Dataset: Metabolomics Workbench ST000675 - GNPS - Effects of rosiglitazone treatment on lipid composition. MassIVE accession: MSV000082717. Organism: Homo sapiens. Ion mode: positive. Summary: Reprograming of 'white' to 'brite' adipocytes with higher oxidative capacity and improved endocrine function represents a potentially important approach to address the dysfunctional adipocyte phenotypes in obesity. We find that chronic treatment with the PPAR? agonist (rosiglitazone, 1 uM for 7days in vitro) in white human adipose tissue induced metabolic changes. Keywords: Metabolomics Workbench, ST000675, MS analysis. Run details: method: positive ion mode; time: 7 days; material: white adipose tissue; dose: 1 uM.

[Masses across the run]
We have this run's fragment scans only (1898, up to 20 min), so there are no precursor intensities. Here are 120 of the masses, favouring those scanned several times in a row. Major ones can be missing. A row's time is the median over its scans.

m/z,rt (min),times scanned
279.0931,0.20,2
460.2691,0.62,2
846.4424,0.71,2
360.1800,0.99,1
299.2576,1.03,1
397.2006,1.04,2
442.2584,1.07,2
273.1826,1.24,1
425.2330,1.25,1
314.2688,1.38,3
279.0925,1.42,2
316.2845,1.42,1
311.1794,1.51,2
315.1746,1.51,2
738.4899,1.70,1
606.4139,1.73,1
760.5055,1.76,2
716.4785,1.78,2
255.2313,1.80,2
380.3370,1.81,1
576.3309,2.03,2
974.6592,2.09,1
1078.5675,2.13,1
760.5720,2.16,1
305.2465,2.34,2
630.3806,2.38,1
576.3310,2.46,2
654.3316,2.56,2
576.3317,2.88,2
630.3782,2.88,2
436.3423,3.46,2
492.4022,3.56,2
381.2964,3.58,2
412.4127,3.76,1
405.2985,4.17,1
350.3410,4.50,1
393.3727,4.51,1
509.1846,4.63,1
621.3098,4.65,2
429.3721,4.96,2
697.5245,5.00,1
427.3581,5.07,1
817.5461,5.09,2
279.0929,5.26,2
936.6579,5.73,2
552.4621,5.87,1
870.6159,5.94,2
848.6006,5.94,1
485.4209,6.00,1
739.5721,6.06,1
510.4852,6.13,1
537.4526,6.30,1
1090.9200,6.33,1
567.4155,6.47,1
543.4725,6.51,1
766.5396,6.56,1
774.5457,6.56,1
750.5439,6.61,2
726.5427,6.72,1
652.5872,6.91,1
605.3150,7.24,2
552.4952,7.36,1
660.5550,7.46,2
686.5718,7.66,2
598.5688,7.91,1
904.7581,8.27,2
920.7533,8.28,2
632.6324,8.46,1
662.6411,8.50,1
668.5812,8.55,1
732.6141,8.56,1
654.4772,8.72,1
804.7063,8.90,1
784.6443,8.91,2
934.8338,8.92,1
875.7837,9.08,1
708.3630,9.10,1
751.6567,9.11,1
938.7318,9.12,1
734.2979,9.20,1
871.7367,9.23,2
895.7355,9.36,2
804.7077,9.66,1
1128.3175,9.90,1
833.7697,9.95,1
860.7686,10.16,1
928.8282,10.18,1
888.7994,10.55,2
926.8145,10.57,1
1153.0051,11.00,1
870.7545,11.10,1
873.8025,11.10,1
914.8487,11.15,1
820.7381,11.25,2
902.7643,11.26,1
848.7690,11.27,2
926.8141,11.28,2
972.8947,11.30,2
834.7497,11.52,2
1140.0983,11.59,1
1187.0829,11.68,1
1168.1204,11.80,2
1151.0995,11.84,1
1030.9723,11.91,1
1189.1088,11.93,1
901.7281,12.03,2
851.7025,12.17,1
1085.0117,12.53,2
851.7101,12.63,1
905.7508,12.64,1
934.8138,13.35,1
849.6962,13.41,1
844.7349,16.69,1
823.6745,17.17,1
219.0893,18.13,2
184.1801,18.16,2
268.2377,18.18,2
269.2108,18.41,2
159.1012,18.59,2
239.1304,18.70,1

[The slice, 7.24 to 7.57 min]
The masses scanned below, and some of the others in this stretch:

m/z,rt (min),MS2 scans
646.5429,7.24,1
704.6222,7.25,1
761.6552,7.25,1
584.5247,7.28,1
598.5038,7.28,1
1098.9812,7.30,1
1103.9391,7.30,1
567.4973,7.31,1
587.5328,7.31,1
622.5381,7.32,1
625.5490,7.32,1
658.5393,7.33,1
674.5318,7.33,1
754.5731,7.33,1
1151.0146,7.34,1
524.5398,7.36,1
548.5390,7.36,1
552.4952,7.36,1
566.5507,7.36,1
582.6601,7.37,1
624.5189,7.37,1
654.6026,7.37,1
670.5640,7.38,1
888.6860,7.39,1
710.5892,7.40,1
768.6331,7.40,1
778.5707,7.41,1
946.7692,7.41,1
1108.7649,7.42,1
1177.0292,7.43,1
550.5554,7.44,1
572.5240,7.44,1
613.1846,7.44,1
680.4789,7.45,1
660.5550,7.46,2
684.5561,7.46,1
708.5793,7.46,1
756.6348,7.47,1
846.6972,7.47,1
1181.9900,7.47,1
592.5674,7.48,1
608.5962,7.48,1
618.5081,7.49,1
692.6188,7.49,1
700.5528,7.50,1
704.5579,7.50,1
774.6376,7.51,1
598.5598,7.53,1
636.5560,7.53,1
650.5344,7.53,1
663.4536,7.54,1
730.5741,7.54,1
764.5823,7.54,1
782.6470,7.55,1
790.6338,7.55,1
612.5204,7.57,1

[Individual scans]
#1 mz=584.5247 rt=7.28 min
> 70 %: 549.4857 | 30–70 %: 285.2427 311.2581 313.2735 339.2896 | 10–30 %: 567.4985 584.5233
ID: Level 3: DG 32:1 | C35H66O5 | [M+NH4]+. Sum composition; the individual chains are not resolved.
Fragment ions: m/z 285.2427 C17H33O3+ | m/z 311.2581 C19H35O3+ | m/z 313.2735 C19H37O3+ | m/z 339.2896 C21H39O3+ | m/z 549.4857 C35H65O4+ (loss of H2O + NH3) | m/z 567.4985 C35H67O5+ (loss of NH3) | m/z 584.5233 C35H70NO5+ precursor

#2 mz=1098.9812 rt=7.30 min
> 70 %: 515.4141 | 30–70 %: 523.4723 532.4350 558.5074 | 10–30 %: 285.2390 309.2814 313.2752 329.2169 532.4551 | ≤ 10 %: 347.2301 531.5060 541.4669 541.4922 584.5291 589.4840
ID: Ion formula C66H132NO10+; adduct and structure open. Another ion of the same compound would help confirm this.

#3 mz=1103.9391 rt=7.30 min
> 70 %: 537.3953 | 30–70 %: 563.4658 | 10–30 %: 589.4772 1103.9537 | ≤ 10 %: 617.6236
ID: Ion formula C66H128NaO10+; adduct and structure open. Another ion of the same compound would help confirm this. Some main peaks are unassigned, so the spectrum may be mixed.

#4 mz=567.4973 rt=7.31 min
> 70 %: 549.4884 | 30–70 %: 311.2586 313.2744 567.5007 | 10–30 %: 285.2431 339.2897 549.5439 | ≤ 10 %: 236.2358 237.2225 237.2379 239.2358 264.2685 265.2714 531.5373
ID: Appears at about the same time as scan 1, and together they fit one molecule, C35H66O5, as [M+NH4]+ there and [M+H]+ here. The ion is then C35H67O5+.
Fragment ions: m/z 285.2431 C17H33O3+ | m/z 311.2586 C19H35O3+ | m/z 313.2744 C19H37O3+ | m/z 339.2897 C21H39O3+ | m/z 549.4884 C35H65O4+ (loss of H2O) | m/z 567.5007 C35H67O5+ precursor

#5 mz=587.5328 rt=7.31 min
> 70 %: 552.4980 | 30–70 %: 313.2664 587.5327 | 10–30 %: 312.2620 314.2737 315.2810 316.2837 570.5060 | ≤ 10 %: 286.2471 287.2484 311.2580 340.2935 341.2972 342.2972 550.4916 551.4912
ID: Losses from the precursor: NH3 to 570.5060, H2O + NH3 to 552.4980.

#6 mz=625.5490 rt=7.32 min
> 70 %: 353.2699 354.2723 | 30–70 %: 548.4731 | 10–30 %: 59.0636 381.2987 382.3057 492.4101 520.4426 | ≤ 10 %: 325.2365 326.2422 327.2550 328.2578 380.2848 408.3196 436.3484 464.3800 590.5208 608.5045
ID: Ion formula C37H73N2O5+; adduct and structure open. Another ion of the same compound would help confirm this.

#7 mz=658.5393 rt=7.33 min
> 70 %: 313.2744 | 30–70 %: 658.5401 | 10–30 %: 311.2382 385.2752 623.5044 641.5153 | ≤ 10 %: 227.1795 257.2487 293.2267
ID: [M+NH4]+ of DG 16:0_22:6, C41H68O5 (rule-based lipid annotation). Chain lengths come from the fragments; sn-positions and double-bond positions are open.
Fragment ions: m/z 293.2267 C22H29+ | m/z 311.2382 C22H31O+ | m/z 313.2744 C19H37O3+ | m/z 385.2752 C25H37O3+ | m/z 623.5044 C41H67O4+ (loss of H2O + NH3) | m/z 641.5153 C41H69O5+ (loss of NH3) | m/z 658.5401 C41H72NO5+ precursor

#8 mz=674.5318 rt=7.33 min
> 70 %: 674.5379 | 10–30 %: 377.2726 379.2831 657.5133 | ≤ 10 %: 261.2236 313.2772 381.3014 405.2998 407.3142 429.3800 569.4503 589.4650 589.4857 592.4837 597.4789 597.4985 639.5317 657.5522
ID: Tentative composition C41H72NO6+. A better scan would help confirm this. Confidence 0.75.
Fragment ions: m/z 313.2772 C22H35N+• | m/z 379.2831 C23H39O4+ | m/z 381.3014 C23H41O4+ | m/z 405.2998 C25H41O4+ | m/z 407.3142 C25H43O4+ | m/z 589.4650 C40H61O3+ | m/z 592.4837 C40H64O3+• | m/z 597.4789 C38H63NO4+• | m/z 657.5133 C41H69O6+ (loss of NH3) | m/z 674.5379 C41H72NO6+ precursor

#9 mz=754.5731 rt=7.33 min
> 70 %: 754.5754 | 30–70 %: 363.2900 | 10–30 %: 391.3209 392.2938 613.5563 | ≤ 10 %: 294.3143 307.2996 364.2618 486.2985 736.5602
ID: Tentatively the lipid PE O-38:4 (C43H80NO7P, [M+H]+). Confidence 0.60.
Fragment ions: m/z 294.3143 C20H40N+ | m/z 363.2900 C23H39O3+ | m/z 391.3209 C25H43O3+ | m/z 486.2985 C25H45NO6P+ | m/z 613.5563 C41H73O3+ | m/z 754.5754 C43H81NO7P+ precursor

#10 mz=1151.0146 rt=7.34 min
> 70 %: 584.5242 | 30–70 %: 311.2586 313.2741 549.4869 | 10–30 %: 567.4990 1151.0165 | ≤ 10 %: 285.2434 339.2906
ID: Elutes with scan 1, and the two masses fit one molecule, C35H66O5, as [M+NH4]+ there and [2M+NH4]+ here. So this ion is probably C70H136NO10+.

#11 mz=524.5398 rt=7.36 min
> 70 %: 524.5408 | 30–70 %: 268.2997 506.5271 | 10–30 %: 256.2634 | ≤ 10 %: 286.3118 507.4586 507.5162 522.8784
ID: Ion C34H70NO2+, likely [M+H]+ of C34H69NO2; structure open. Confidence 0.99.
Fragment ions: m/z 256.2634 C16H34NO+ | m/z 268.2997 C18H38N+ | m/z 286.3118 C18H40NO+ | m/z 506.5271 C34H68NO+ (loss of H2O) | m/z 524.5408 C34H70NO2+ precursor

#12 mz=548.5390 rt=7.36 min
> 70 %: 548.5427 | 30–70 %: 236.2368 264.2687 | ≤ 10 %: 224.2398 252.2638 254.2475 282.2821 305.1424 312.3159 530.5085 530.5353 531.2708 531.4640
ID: Ion formula C36H70NO2+; adduct and structure open. Another ion of the same compound would help confirm this. Confidence 0.98.
Fragment ions: m/z 236.2368 C16H30N+ | m/z 254.2475 C16H32NO+ | m/z 264.2687 C18H34N+ | m/z 548.5427 C36H70NO2+ precursor

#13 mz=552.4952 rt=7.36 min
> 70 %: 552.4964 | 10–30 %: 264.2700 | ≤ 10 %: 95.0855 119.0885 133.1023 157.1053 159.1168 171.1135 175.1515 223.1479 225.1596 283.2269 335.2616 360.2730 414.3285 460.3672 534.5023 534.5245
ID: By mass alone: 159.1168 C12H15+, 133.1023 C10H13+, 95.0855 C7H11+.

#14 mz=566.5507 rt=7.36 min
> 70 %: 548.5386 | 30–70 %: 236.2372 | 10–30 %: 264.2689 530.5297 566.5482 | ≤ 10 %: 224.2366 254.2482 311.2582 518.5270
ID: Ion C36H72NO3+, likely [M+H]+ of C36H71NO3; structure open. Confidence 0.99. Class: Sphingolipids.
Fragment ions: m/z 224.2366 C15H30N+ | m/z 236.2372 C16H30N+ | m/z 254.2482 C16H32NO+ | m/z 264.2689 C18H34N+ | m/z 530.5297 C36H68NO+ (loss of 2 H2O) | m/z 548.5386 C36H70NO2+ (loss of H2O) | m/z 566.5482 C36H72NO3+ precursor

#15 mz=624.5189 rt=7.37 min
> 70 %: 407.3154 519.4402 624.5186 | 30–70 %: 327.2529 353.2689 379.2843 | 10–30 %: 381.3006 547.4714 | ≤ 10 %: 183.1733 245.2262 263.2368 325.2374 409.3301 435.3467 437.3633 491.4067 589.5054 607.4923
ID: Ion C37H70NO6+, likely [M+NH4]+ of C37H66O6; structure open. Confidence 0.92. Class: Glycerolipids.
Fragment ions: m/z 263.2368 C18H31O+ | m/z 325.2374 C19H33O4+ | m/z 327.2529 C19H35O4+ | m/z 353.2689 C21H37O4+ | m/z 379.2843 C23H39O4+ | m/z 381.3006 C23H41O4+ | m/z 407.3154 C25H43O4+ | m/z 409.3301 C25H45O4+ | m/z 435.3467 C27H47O4+ | m/z 491.4067 C31H55O4+ | m/z 519.4402 C33H59O4+ | m/z 547.4714 C35H63O4+ (loss of C2H7NO2) | m/z 607.4923 C37H67O6+ (loss of NH3) | m/z 624.5186 C37H70NO6+ precursor

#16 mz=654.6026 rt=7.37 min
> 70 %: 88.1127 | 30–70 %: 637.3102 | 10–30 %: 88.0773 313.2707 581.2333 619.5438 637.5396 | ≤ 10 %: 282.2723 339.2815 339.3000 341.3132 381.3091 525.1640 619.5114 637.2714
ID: Tentative composition C40H80NO5+. A better scan would help confirm this.

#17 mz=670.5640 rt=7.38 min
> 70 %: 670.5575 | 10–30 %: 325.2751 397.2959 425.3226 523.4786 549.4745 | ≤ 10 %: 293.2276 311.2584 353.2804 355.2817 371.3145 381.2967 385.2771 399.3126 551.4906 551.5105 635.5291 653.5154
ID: Tentative composition C39H76NO7+. Confidence 0.86. Class: Glycerolipids. A better scan would help confirm this.
Fragment ions: m/z 293.2276 C22H29+ | m/z 311.2584 C19H35O3+ | m/z 325.2751 C20H37O3+ | m/z 371.3145 C22H43O4+ | m/z 397.2959 C23H41O5+ | m/z 399.3126 C23H43O5+ | m/z 523.4786 C36H61NO+• | m/z 549.4745 C31H65O7+ | m/z 635.5291 C39H71O6+ (loss of H2O + NH3) | m/z 670.5575 C39H76NO7+ precursor

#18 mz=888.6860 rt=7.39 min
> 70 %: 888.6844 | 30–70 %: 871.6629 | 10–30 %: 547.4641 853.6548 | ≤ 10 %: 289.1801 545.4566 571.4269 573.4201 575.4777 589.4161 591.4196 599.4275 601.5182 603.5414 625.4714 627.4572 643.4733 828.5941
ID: Losses from the precursor: NH3 to 871.6629, H2O + NH3 to 853.6548.

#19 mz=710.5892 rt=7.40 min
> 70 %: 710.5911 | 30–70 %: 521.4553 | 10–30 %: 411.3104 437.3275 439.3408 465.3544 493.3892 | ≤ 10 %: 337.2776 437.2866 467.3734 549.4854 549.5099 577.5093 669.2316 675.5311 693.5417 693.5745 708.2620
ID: Tentative composition C42H80NO7+.
Fragment ions: m/z 411.3104 C24H43O5+ | m/z 437.3275 C26H45O5+ | m/z 439.3408 C26H47O5+ | m/z 467.3734 C28H51O5+ | m/z 493.3892 C30H53O5+ | m/z 521.4553 C33H61O4+ | m/z 549.4854 C35H65O4+ | m/z 710.5911 C42H80NO7+ precursor

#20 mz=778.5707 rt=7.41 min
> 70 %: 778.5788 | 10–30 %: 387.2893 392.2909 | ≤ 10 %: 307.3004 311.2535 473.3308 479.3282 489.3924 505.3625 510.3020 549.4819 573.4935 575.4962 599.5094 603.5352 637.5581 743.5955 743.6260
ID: Ion C45H81NO7P+, likely [M+H]+ of C45H80NO7P; structure open. Confidence 0.83. Class: Glycerophospholipids.
Fragment ions: m/z 307.3004 C21H39O+ | m/z 387.2893 C25H39O3+ | m/z 392.2909 C20H43NO4P+ | m/z 479.3282 C28H48O4P+ | m/z 489.3924 C31H53O4+ | m/z 505.3625 C27H54O6P+ | m/z 603.5352 C39H71O4+ | m/z 637.5581 C43H73O3+ | m/z 778.5788 C45H81NO7P+ precursor

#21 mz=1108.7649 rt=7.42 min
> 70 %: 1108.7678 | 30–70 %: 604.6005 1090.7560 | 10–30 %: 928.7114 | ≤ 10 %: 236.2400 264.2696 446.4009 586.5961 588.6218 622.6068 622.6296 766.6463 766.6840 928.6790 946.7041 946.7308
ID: Ion C58H110NO18+, likely [M+H]+ of C58H109NO18; structure open. Confidence 0.93. Class: Sphingolipids.
Ranked candidates for C58H109NO18 [M+H]+: CCCCCCCCCCCCCC=CC(O)C(COC1OC(CO)C(OC2OC(CO)C(OC3OC(CO)C(O)C(O)C3O)C(O)C2O)C(O)C1O)NC(=O)CCCCCCCCCCCCCCCCCCCCC, p=0.29 | CCCCCCCCCCCCCC=CC(O)C(COC1OC(COC2OC(CO)C(OC3OC(CO)C(O)C(O)C3O)C(O)C2O)C(O)C(O)C1O)NC(=O)CCCCCCCCCCCCCCCCCCCCC, p=0.10 | iGb3Cer d18:1/22:0, CCCCCCCCCCCCCC=CC(O)C(COC1OC(CO)C(OC2OC(CO)C(O)C(OC3OC(CO)C(O)C(O)C3O)C2O)C(O)C1O)NC(=O)CCCCCCCCCCCCCCCCCCCCC, p=0.06 | other, p=0.55
Fragment ions: m/z 264.2696 C18H34N+ | m/z 928.6790 C51H94NO13+ | m/z 928.7114 C52H98NO12+ | m/z 946.7308 C56H100NO10+ | m/z 1090.7560 C58H108NO17+ (loss of H2O) | m/z 1108.7678 C58H110NO18+ precursor

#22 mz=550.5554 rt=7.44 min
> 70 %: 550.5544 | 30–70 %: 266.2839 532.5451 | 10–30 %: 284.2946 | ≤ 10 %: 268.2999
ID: Ion formula C36H72NO2+; adduct and structure open. Confidence 1.00.
Fragment ions: m/z 266.2839 C18H36N+ | m/z 284.2946 C18H38NO+ | m/z 532.5451 C36H70NO+ (loss of H2O) | m/z 550.5544 C36H72NO2+ precursor

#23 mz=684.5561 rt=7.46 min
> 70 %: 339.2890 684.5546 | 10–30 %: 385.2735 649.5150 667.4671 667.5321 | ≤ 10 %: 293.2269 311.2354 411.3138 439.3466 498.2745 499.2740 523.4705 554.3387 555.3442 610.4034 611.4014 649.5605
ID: Level 3: DG 18:1_22:6 | C43H70O5 | [M+NH4]+.
Fragment ions: m/z 293.2269 C22H29+ | m/z 311.2354 C22H31O+ | m/z 339.2890 C21H39O3+ | m/z 385.2735 C25H37O3+ | m/z 523.4705 C33H63O4+ | m/z 667.5321 C43H71O5+ (loss of NH3) | m/z 684.5546 C43H74NO5+ precursor

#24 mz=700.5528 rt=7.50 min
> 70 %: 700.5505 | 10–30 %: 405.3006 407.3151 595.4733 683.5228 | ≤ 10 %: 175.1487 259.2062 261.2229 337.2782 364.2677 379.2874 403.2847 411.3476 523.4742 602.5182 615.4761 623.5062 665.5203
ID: Candidate ion formulas, none certain: C43H74NO6+, score 0.46.

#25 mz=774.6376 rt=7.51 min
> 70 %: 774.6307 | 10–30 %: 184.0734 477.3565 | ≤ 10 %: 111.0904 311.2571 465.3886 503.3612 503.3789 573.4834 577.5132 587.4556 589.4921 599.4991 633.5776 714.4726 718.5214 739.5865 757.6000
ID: Lipid: PC O-36:1 (C44H88NO7P, [M+H]+). Sum composition; the individual chains are not resolved.
Fragment ions: m/z 184.0734 C5H15NO4P+ | m/z 311.2571 C19H35O3+ | m/z 774.6307 C44H89NO7P+ precursor

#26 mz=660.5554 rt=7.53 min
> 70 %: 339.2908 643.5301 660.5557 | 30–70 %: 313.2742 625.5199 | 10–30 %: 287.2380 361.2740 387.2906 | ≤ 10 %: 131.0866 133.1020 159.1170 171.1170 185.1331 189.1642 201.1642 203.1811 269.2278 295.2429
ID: Level 3: DG 38:5 | C41H70O5 | [M+NH4]+.
Fragment ions: m/z 269.2278 C20H29+ | m/z 287.2380 C20H31O+ | m/z 313.2742 C19H37O3+ | m/z 339.2908 C21H39O3+ | m/z 361.2740 C23H37O3+ | m/z 387.2906 C25H39O3+ | m/z 625.5199 C41H69O4+ (loss of H2O + NH3) | m/z 643.5301 C41H71O5+ (loss of NH3) | m/z 660.5557 C41H74NO5+ precursor

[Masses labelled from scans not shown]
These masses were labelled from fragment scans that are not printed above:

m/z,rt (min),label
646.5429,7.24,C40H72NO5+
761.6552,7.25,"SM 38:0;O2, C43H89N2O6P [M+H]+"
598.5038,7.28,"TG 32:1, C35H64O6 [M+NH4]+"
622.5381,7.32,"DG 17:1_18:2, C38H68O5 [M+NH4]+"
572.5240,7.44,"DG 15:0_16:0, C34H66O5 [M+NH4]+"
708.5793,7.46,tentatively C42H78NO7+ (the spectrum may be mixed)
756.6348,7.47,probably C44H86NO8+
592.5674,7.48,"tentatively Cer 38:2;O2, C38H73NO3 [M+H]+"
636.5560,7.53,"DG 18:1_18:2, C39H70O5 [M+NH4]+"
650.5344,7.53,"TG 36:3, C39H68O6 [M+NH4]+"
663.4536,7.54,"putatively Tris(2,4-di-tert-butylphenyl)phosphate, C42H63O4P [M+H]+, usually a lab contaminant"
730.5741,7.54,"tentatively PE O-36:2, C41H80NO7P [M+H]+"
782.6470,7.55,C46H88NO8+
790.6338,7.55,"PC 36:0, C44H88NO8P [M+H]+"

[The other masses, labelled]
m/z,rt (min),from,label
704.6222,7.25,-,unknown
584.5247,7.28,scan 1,"DG 32:1, C35H66O5 [M+NH4]+"
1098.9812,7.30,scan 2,probably C66H132NO10+
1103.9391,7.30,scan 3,probably C66H128NaO10+ (the spectrum may be mixed)
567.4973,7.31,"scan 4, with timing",probably [M+H]+ of the molecule that gives 584.5247 (DG 32:1)
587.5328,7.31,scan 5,unknown
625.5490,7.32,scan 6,probably C37H73N2O5+
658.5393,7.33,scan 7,"DG 16:0_22:6, C41H68O5 [M+NH4]+"
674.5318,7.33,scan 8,tentatively C41H72NO6+
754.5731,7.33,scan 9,"tentatively PE O-38:4, C43H80NO7P [M+H]+"
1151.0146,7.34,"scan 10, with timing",probably [2M+NH4]+ of the molecule that gives 584.5247 (DG 32:1)
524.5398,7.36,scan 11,probably C34H69NO2 [M+H]+
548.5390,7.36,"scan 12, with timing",probably [M+H-H2O]+ of the molecule that gives 566.5507 (C36H71NO3)
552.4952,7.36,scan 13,unknown
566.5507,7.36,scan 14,probably C36H71NO3 [M+H]+
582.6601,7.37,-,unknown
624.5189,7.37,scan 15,probably C37H66O6 [M+NH4]+
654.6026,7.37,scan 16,tentatively C40H80NO5+
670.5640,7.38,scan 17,tentatively C39H76NO7+
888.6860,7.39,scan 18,unknown
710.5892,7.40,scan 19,tentatively C42H80NO7+
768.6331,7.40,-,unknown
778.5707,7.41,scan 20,probably C45H80NO7P [M+H]+
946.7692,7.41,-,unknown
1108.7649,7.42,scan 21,probably C58H109NO18 [M+H]+
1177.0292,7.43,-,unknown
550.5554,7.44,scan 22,C36H72NO2+
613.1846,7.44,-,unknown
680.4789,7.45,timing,"probably [M+NH4]+ of the molecule that gives 663.4536 (putatively Tris(2,4-di-tert-butylphenyl)phosphate), usually a lab contaminant"
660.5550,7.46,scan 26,"DG 38:5, C41H70O5 [M+NH4]+"
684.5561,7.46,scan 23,"DG 18:1_22:6, C43H70O5 [M+NH4]+"
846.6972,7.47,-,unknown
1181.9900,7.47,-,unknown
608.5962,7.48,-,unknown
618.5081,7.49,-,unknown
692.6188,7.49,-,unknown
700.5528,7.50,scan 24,unknown
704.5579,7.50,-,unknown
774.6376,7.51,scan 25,"PC O-36:1, C44H88NO7P [M+H]+"
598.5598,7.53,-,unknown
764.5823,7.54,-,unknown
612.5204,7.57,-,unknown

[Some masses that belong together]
- At 7.28 min, 3 masses probably come from one molecule, DG 32:1 (C35H66O5): 584.5247 [M+NH4]+, 567.4973 [M+H]+ and 1151.0146 [2M+NH4]+.
- At 7.36 min, 2 masses probably come from one molecule, C36H71NO3: 566.5507 [M+H]+ and 548.5390 [M+H-H2O]+.
- At 7.54 min, 2 masses probably come from one molecule, putatively Tris(2,4-di-tert-butylphenyl)phosphate (C42H63O4P), usually a lab contaminant: 663.4536 [M+H]+ and 680.4789 [M+NH4]+.